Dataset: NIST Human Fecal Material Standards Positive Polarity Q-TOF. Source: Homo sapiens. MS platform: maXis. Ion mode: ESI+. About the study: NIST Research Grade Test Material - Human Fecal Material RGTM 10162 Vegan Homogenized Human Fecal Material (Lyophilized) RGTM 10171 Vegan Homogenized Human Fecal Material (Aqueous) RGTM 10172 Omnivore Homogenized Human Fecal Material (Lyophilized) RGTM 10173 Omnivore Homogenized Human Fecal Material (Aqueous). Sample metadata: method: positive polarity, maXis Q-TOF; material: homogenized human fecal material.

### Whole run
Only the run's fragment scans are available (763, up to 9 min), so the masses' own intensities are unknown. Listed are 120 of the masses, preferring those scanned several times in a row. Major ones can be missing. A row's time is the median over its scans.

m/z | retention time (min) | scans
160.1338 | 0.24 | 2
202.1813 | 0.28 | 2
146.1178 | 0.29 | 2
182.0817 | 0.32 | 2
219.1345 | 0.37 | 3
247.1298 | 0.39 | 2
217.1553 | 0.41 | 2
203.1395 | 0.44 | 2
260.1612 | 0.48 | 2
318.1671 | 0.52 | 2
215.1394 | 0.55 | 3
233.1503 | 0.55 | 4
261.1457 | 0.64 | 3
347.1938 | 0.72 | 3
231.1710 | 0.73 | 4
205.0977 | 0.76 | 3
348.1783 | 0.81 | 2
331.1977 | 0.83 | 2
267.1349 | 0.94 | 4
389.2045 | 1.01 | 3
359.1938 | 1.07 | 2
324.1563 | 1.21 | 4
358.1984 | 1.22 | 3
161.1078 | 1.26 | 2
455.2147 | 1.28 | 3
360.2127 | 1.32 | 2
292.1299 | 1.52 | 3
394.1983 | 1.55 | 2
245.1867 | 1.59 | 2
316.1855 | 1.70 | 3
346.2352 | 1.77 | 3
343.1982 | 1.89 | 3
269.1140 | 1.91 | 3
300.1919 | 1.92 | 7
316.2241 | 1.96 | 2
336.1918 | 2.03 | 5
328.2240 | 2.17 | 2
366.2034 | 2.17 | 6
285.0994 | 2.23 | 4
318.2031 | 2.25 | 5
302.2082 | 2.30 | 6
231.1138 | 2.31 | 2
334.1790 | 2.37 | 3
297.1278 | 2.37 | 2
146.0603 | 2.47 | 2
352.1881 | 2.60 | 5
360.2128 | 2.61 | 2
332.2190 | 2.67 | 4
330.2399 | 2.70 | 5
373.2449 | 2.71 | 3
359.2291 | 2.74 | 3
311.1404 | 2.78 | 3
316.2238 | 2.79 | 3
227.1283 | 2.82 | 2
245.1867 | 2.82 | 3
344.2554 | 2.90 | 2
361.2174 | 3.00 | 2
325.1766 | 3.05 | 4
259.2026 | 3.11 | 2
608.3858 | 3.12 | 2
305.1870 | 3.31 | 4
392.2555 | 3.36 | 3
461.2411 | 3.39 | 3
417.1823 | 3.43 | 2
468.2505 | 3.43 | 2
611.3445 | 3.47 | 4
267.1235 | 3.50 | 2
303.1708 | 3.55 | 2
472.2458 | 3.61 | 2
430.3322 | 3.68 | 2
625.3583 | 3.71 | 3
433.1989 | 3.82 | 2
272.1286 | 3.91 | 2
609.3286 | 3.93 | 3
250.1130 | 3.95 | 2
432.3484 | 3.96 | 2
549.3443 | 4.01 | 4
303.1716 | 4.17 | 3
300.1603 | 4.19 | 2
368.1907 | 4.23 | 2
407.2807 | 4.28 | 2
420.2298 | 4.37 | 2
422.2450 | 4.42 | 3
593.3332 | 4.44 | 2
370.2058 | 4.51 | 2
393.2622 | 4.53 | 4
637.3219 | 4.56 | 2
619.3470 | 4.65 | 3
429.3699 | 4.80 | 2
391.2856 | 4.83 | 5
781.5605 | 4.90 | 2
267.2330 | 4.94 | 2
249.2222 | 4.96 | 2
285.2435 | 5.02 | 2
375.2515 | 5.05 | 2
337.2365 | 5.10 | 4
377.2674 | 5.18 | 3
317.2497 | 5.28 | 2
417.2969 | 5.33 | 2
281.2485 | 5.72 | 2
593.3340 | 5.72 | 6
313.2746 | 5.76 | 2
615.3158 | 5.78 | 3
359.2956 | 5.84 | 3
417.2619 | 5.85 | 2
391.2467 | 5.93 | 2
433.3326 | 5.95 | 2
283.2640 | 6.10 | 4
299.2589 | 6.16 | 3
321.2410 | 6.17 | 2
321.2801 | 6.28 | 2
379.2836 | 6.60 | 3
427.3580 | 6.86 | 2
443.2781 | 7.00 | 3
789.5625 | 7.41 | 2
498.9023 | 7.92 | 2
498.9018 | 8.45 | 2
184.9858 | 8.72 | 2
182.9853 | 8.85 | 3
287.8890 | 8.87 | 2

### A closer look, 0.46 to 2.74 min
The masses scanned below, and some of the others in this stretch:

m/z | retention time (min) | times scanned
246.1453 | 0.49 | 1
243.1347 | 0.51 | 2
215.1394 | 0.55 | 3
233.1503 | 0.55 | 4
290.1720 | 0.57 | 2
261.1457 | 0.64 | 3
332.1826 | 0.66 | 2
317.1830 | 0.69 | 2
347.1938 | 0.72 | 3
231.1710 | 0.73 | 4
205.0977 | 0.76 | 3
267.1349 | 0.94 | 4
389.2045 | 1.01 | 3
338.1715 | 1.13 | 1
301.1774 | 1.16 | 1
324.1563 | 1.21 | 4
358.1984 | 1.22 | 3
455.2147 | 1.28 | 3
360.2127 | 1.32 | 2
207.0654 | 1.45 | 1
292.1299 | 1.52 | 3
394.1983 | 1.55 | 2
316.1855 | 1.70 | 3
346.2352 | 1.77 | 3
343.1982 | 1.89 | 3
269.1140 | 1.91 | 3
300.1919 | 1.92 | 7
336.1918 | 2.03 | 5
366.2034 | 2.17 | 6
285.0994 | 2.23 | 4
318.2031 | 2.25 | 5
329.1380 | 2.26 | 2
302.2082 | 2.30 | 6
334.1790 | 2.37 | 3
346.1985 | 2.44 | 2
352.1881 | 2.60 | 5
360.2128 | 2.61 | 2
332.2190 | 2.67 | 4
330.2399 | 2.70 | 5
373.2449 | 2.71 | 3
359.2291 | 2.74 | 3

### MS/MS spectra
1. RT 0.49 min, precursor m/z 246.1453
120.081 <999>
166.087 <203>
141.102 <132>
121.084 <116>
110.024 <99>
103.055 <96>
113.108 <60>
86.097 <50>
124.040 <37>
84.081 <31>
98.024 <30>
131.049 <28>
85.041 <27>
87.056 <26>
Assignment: Likely formula C10H19N3O4 ([M+H]+, ion C10H20N3O4+). Confidence 0.93. Likely class: Carboxylic acids and derivatives.
Ranked candidates for C10H19N3O4 [M+H]+:
Asn-Leu, CC(C)CC(NC(=O)C(N)CC(N)=O)C(=O)O: 27%
none of these: 73%
Peaks:
86.097 = C5H12N+
103.055 = C8H7+
110.024 = C5H4NO2+
113.108 = C6H13N2+
141.102 = C7H13N2O+
166.087 = C9H12NO2+

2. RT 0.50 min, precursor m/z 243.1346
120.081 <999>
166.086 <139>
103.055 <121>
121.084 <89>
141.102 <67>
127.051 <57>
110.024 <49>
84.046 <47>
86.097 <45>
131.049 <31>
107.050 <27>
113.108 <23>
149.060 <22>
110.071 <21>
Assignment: The ion is C11H19N2O4+. Confidence 0.99. Likely class: Carboxylic acids and derivatives.
Peaks:
86.097 = C5H12N+
103.055 = C8H7+
110.024 = C5H4NO2+
127.051 = C5H7N2O2+
141.102 = C7H13N2O+
166.086 = C9H12NO2+ loss of C2H7NO2

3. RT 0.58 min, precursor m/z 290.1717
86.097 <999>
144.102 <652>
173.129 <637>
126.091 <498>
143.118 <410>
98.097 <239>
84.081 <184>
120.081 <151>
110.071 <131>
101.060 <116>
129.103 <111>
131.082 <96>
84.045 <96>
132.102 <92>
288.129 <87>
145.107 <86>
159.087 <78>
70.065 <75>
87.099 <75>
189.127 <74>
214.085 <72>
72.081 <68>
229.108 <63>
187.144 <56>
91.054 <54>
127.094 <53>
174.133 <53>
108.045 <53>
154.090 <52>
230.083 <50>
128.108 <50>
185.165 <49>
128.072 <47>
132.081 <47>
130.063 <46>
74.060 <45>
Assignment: Likely formula C12H23N3O5 ([M+H]+, ion C12H24N3O5+). Confidence 0.92.
Peaks:
70.065 = C4H8N+
72.081 = C4H10N+
74.060 = C3H8NO+
84.045 = C4H6NO+
84.081 = C5H10N+
86.097 = C5H12N+
91.054 = C7H7+
98.097 = C6H12N+
101.060 = C5H9O2+
108.045 = C6H6NO+
110.071 = C5H8N3+
126.091 = C7H12NO+
128.072 = C6H10NO2+
129.103 = C6H13N2O+
131.082 = C5H11N2O2+
132.081 = C9H10N+
132.102 = C6H14NO2+
143.118 = C7H15N2O+
144.102 = C7H14NO2+
173.129 = C8H17N2O2+
185.165 = C10H21N2O+
187.144 = C9H19N2O2+
229.108 = C11H17O5+ loss of CH7N3

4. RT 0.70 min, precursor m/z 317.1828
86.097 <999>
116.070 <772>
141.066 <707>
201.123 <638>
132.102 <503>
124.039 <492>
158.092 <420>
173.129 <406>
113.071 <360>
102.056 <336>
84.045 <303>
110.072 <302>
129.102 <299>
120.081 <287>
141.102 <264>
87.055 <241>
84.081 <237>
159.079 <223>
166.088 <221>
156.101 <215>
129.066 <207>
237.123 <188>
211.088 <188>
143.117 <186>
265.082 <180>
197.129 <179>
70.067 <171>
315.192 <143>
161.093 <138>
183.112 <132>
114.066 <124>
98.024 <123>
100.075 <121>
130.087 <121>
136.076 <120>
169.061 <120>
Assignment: Likely formula C13H24N4O5 ([M+H]+, ion C13H25N4O5+). Confidence 0.97.
Peaks:
84.045 = C4H6NO+
84.081 = C5H10N+
86.097 = C5H12N+
87.055 = C3H7N2O+
98.024 = C4H4NO2+
100.075 = C5H10NO+
102.056 = C4H8NO2+
110.072 = C5H8N3+
113.071 = C5H9N2O+
114.066 = C4H8N3O+
116.070 = C5H10NO2+
124.039 = C6H6NO2+
129.066 = C5H9N2O2+
129.102 = C6H13N2O+
130.087 = C6H12NO2+
132.102 = C6H14NO2+
136.076 = C8H10NO+
141.066 = C6H9N2O2+
141.102 = C7H13N2O+
156.101 = C8H14NO2+
158.092 = C6H12N3O2+
159.079 = C9H9N3+•
161.093 = C6H13N2O3+
169.061 = C7H9N2O3+
173.129 = C8H17N2O2+
183.112 = C9H15N2O2+
197.129 = C10H17N2O2+
201.123 = C9H17N2O3+
237.123 = C12H17N2O3+

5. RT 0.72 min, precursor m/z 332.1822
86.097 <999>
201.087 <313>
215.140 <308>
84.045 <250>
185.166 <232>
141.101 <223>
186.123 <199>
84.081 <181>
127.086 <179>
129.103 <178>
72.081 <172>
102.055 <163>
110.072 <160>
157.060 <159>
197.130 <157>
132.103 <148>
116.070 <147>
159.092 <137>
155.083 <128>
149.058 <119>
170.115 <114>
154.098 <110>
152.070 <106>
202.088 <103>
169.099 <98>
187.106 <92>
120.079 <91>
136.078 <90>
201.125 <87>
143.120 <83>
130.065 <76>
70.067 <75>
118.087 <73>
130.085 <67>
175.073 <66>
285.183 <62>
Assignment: Likely formula C14H25N3O6 ([M+H]+, ion C14H26N3O6+). Confidence 0.99.
Ranked candidates for C14H25N3O6 [M+H]+:
Ile-Glu-Ala, CCC(C)C(N)C(=O)NC(CCC(=O)O)C(=O)NC(C)C(=O)O: 4%
Glu-Ala-Leu, CC(C)CC(NC(=O)C(C)NC(=O)C(N)CCC(=O)O)C(=O)O: 4%
Glu-Ala-Ile, CCC(C)C(NC(=O)C(C)NC(=O)C(N)CCC(=O)O)C(=O)O: 3%
none of these: 89%
Peaks:
72.081 = C4H10N+
84.045 = C4H6NO+
84.081 = C5H10N+
86.097 = C5H12N+
102.055 = C4H8NO2+
110.072 = C5H8N3+
116.070 = C5H10NO2+
118.087 = C5H12NO2+
129.103 = C6H13N2O+
130.065 = C9H8N+
132.103 = C6H14NO2+
149.058 = C7H7N3O+•
154.098 = C7H12N3O+
157.060 = C6H9N2O3+
159.092 = C10H11N2+
175.073 = C6H11N2O4+
185.166 = C10H21N2O+
186.123 = C8H16N3O2+
197.130 = C10H17N2O2+
201.087 = C8H13N2O4+
215.140 = C10H19N2O3+

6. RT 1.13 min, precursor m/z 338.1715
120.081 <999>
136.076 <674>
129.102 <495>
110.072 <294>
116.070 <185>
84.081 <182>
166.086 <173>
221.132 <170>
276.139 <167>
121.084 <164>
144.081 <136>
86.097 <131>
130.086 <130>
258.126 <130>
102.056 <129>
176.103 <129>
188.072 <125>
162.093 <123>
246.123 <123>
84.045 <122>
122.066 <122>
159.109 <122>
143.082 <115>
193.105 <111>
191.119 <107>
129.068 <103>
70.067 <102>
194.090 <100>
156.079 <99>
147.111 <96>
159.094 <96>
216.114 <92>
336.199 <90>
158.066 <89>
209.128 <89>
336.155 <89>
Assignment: Likely formula C16H23N3O5 ([M+H]+, ion C16H24N3O5+). Confidence 0.92.
Peaks:
84.045 = C4H6NO+
84.081 = C5H10N+
86.097 = C5H12N+
102.056 = C4H8NO2+
129.102 = C6H13N2O+
130.086 = C6H12NO2+
136.076 = C8H10NO+
143.082 = C6H11N2O2+
144.081 = C10H10N+
166.086 = C9H12NO2+
176.103 = C6H14N3O3+
191.119 = C11H15N2O+
209.128 = C11H17N2O2+
216.114 = C12H14N3O+

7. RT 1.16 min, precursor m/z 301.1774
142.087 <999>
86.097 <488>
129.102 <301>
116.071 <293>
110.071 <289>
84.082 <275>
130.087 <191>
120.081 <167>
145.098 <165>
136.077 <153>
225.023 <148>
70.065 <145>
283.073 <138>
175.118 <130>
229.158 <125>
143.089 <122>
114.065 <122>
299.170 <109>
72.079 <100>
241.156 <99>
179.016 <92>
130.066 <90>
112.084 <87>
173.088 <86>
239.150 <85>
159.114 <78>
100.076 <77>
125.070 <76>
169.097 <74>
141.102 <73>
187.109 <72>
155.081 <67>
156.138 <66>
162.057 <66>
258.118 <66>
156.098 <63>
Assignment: By mass alone: 142.087 C7H12NO2+, 130.087 C6H12NO2+, 129.102 C6H13N2O+, 116.071 C5H10NO2+, 110.071 C5H8N3+, 100.076 C5H10NO+, 86.097 C5H12N+, 70.065 C4H8N+. No confident formula. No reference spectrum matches.

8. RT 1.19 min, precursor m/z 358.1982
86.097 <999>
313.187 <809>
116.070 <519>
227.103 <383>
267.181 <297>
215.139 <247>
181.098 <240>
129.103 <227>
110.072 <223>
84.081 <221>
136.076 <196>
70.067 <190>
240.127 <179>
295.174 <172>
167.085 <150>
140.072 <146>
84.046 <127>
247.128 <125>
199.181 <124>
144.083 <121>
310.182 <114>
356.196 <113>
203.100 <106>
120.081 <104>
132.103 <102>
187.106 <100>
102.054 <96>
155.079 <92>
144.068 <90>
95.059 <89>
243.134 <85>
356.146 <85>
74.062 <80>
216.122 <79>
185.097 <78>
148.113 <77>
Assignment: Likely formula C16H27N3O6 ([M+H]+, ion C16H28N3O6+). Confidence 0.95.
Peaks:
84.081 = C5H10N+
86.097 = C5H12N+
110.072 = C5H8N3+
116.070 = C5H10NO2+
129.103 = C6H13N2O+
136.076 = C8H10NO+
148.113 = C10H14N+
167.085 = C13H11+
181.098 = C9H13N2O2+
185.097 = C13H13O+
199.181 = C11H23N2O+
215.139 = C10H19N2O3+
227.103 = C10H15N2O4+
240.127 = C15H16N2O+•
243.134 = C11H19N2O4+
247.128 = C10H19N2O5+

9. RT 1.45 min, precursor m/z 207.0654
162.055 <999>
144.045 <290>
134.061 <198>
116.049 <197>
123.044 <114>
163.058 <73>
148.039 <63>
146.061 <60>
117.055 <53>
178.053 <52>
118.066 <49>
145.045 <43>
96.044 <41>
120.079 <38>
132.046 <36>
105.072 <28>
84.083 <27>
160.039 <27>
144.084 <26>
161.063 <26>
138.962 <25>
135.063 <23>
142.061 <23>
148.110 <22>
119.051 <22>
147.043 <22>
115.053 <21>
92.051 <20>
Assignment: Probably not a sample metabolite as such: calcium adduct ion, CaC5H15N2O4+. Confidence 0.55.

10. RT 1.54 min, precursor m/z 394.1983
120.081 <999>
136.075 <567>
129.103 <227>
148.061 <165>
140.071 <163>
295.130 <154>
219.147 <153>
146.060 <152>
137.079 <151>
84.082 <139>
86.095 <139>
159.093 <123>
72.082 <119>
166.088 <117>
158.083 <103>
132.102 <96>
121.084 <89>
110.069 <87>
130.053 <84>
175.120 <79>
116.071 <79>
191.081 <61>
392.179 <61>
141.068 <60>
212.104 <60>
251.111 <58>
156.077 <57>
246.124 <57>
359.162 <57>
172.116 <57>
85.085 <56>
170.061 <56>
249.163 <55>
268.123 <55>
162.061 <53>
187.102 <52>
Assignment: Ion formula probably C19H28N3O6+. Confidence 0.55.
Peaks:
72.082 = C4H10N+
84.082 = C5H10N+
116.071 = C5H10NO2+
129.103 = C6H13N2O+
132.102 = C6H14NO2+
136.075 = C8H10NO+
140.071 = C7H10NO2+
146.060 = C9H8NO+
148.061 = C5H10NO4+
156.077 = C6H10N3O2+
159.093 = C10H11N2+
170.061 = C11H8NO+
191.081 = C10H11N2O2+
246.124 = C13H16N3O2+
295.130 = C14H19N2O5+ loss of C5H9NO

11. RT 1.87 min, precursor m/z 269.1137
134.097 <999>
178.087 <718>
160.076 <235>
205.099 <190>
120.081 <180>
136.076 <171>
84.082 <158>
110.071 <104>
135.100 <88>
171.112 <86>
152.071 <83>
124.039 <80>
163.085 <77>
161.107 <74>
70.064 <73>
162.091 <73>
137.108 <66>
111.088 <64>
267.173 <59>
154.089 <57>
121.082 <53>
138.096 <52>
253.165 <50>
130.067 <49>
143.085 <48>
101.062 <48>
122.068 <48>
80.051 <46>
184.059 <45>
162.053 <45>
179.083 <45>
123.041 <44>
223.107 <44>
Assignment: The ion is C12H17N2O5+. Confidence 0.96. Likely class: Carboxylic acids and derivatives.
Peaks:
70.064 = C4H8N+
123.041 = C2H7N2O4+
124.039 = C6H6NO2+
134.097 = C9H12N+
136.076 = C8H10NO+
137.108 = C8H13N2+
152.071 = C8H10NO2+
160.076 = C10H10NO+
161.107 = C10H13N2+
162.091 = C10H12NO+
171.112 = C8H15N2O2+ loss of C4H2O3
178.087 = C10H12NO2+ loss of C2H5NO3

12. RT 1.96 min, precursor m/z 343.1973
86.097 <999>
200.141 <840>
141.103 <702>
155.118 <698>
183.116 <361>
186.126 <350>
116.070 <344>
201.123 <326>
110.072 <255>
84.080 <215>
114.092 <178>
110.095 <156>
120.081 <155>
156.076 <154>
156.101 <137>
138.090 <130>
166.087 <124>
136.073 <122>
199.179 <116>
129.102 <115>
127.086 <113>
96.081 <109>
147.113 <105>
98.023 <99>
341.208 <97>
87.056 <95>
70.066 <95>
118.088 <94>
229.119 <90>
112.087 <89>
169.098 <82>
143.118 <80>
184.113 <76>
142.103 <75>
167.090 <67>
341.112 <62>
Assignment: Likely formula C15H26N4O5 ([M+H]+, ion C15H27N4O5+). Confidence 0.96. Likely class: Carboxylic acids and derivatives.
Ranked candidates for C15H26N4O5 [M+H]+:
Asn-Ile-Pro, CCC(C)C(NC(=O)C(N)CC(N)=O)C(=O)N1CCCC1C(=O)O: 14%
Asn-Leu-Pro, CC(C)CC(NC(=O)C(N)CC(N)=O)C(=O)N1CCCC1C(=O)O: 4%
none of these: 82%
Peaks:
70.066 = C4H8N+
84.080 = C5H10N+
86.097 = C5H12N+
87.056 = C3H7N2O+
96.081 = C6H10N+
98.023 = C4H4NO2+
110.072 = C5H8N3+
112.087 = C5H10N3+
114.092 = C6H12NO+
116.070 = C5H10NO2+
127.086 = C6H11N2O+
129.102 = C6H13N2O+
138.090 = C6H10N4+•
141.103 = C7H13N2O+
143.118 = C7H15N2O+
147.113 = C6H15N2O2+
155.118 = C8H15N2O+
156.076 = C6H10N3O2+
166.087 = C9H12NO2+
169.098 = C8H13N2O2+
184.113 = C13H14N+
229.119 = C10H17N2O4+

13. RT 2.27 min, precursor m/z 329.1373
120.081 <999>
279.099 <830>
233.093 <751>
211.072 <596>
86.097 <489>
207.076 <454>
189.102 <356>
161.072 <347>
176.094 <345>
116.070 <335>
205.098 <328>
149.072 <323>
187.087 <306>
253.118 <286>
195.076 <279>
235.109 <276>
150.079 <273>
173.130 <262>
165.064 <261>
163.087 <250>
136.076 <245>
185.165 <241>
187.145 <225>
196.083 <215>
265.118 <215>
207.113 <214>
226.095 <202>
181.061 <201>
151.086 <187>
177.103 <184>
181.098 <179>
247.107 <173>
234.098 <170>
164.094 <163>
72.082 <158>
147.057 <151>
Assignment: Probably not a sample metabolite as such: calcium adduct ion, CaC10H27NO8+. Confidence 0.52.

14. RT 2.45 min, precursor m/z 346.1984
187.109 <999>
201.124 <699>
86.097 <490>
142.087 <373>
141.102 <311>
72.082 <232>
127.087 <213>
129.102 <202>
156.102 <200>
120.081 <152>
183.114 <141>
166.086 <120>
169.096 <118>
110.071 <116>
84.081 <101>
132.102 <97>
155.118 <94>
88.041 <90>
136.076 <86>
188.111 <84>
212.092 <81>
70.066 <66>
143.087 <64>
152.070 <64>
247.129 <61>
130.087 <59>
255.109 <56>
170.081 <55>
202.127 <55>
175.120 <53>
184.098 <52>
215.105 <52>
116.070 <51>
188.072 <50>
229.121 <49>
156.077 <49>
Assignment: Likely formula C15H27N3O6 ([M+H]+, ion C15H28N3O6+). Confidence 0.98. Likely class: Polypeptides.
Peaks:
70.066 = C4H8N+
72.082 = C4H10N+
84.081 = C5H10N+
86.097 = C5H12N+
110.071 = C5H8N3+
116.070 = C5H10NO2+
127.087 = C6H11N2O+
129.102 = C6H13N2O+
130.087 = C6H12NO2+
132.102 = C6H14NO2+
136.076 = C8H10NO+
141.102 = C7H13N2O+
142.087 = C7H12NO2+
152.070 = C8H10NO2+
155.118 = C8H15N2O+
156.077 = C6H10N3O2+
156.102 = C8H14NO2+
166.086 = C9H12NO2+
170.081 = C8H12NO3+
184.098 = C9H14NO3+
187.109 = C8H15N2O3+
201.124 = C9H17N2O3+
212.092 = C10H14NO4+
247.129 = C10H19N2O5+ loss of C5H9NO

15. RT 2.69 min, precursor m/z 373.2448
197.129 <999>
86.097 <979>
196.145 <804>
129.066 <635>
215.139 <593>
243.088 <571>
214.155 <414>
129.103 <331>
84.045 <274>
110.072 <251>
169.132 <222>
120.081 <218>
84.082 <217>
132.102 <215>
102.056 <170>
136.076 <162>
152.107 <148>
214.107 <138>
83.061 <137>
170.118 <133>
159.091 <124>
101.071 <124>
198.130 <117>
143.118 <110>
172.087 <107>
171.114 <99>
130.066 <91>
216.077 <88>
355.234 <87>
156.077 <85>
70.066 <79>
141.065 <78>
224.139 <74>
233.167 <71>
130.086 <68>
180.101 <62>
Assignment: Likely formula C17H32N4O5 ([M+H]+, ion C17H33N4O5+). Confidence 0.99.
Peaks:
70.066 = C4H8N+
83.061 = C4H7N2+
84.045 = C4H6NO+
84.082 = C5H10N+
86.097 = C5H12N+
101.071 = C4H9N2O+
102.056 = C4H8NO2+
110.072 = C5H8N3+
129.066 = C5H9N2O2+
129.103 = C6H13N2O+
132.102 = C6H14NO2+
136.076 = C8H10NO+
141.065 = C6H9N2O2+
143.118 = C7H15N2O+
152.107 = C9H14NO+
156.077 = C6H10N3O2+
159.091 = C10H11N2+
170.118 = C9H16NO2+
172.087 = C10H10N3+
180.101 = C10H14NO2+
196.145 = C10H18N3O+
197.129 = C10H17N2O2+
214.107 = C10H16NO4+
214.155 = C10H20N3O2+
215.139 = C10H19N2O3+
224.139 = C11H18N3O2+
355.234 = C17H31N4O4+ loss of H2O

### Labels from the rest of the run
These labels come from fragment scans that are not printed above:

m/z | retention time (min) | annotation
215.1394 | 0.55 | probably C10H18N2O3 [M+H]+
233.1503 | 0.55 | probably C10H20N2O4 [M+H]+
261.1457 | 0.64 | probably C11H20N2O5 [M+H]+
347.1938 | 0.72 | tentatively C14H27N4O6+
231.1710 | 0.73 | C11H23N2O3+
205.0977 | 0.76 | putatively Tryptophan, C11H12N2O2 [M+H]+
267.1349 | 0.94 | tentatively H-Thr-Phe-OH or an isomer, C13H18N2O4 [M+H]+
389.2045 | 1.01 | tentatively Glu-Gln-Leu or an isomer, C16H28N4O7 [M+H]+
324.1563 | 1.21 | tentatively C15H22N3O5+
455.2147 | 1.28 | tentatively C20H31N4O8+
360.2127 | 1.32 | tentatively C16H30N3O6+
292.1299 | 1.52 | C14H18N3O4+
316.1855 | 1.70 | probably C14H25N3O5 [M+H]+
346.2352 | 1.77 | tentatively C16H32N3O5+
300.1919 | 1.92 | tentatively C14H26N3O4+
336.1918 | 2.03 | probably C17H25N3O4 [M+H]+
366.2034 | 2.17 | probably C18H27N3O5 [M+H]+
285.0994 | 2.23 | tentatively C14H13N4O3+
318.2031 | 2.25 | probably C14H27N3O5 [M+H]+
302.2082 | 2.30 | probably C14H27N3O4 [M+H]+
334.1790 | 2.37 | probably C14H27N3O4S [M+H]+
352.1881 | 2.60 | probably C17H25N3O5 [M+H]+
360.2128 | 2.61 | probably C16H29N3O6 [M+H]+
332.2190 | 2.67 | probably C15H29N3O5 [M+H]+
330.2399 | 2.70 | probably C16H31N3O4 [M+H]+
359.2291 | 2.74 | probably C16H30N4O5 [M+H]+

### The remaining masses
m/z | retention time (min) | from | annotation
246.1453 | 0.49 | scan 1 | probably C10H19N3O4 [M+H]+
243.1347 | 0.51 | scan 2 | C11H19N2O4+
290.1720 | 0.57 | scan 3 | probably C12H23N3O5 [M+H]+
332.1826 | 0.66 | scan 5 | probably C14H25N3O6 [M+H]+
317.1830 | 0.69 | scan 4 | probably C13H24N4O5 [M+H]+
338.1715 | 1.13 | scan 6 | probably C16H23N3O5 [M+H]+
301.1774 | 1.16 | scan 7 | not assigned
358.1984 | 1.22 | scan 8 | probably C16H27N3O6 [M+H]+
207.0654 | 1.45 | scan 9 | probably a calcium adduct ion
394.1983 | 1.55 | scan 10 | tentatively C19H28N3O6+
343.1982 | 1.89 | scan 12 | probably C15H26N4O5 [M+H]+
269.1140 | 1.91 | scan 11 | C12H17N2O5+
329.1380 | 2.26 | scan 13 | probably a calcium adduct ion
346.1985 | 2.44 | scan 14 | probably C15H27N3O6 [M+H]+
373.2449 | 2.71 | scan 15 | probably C17H32N4O5 [M+H]+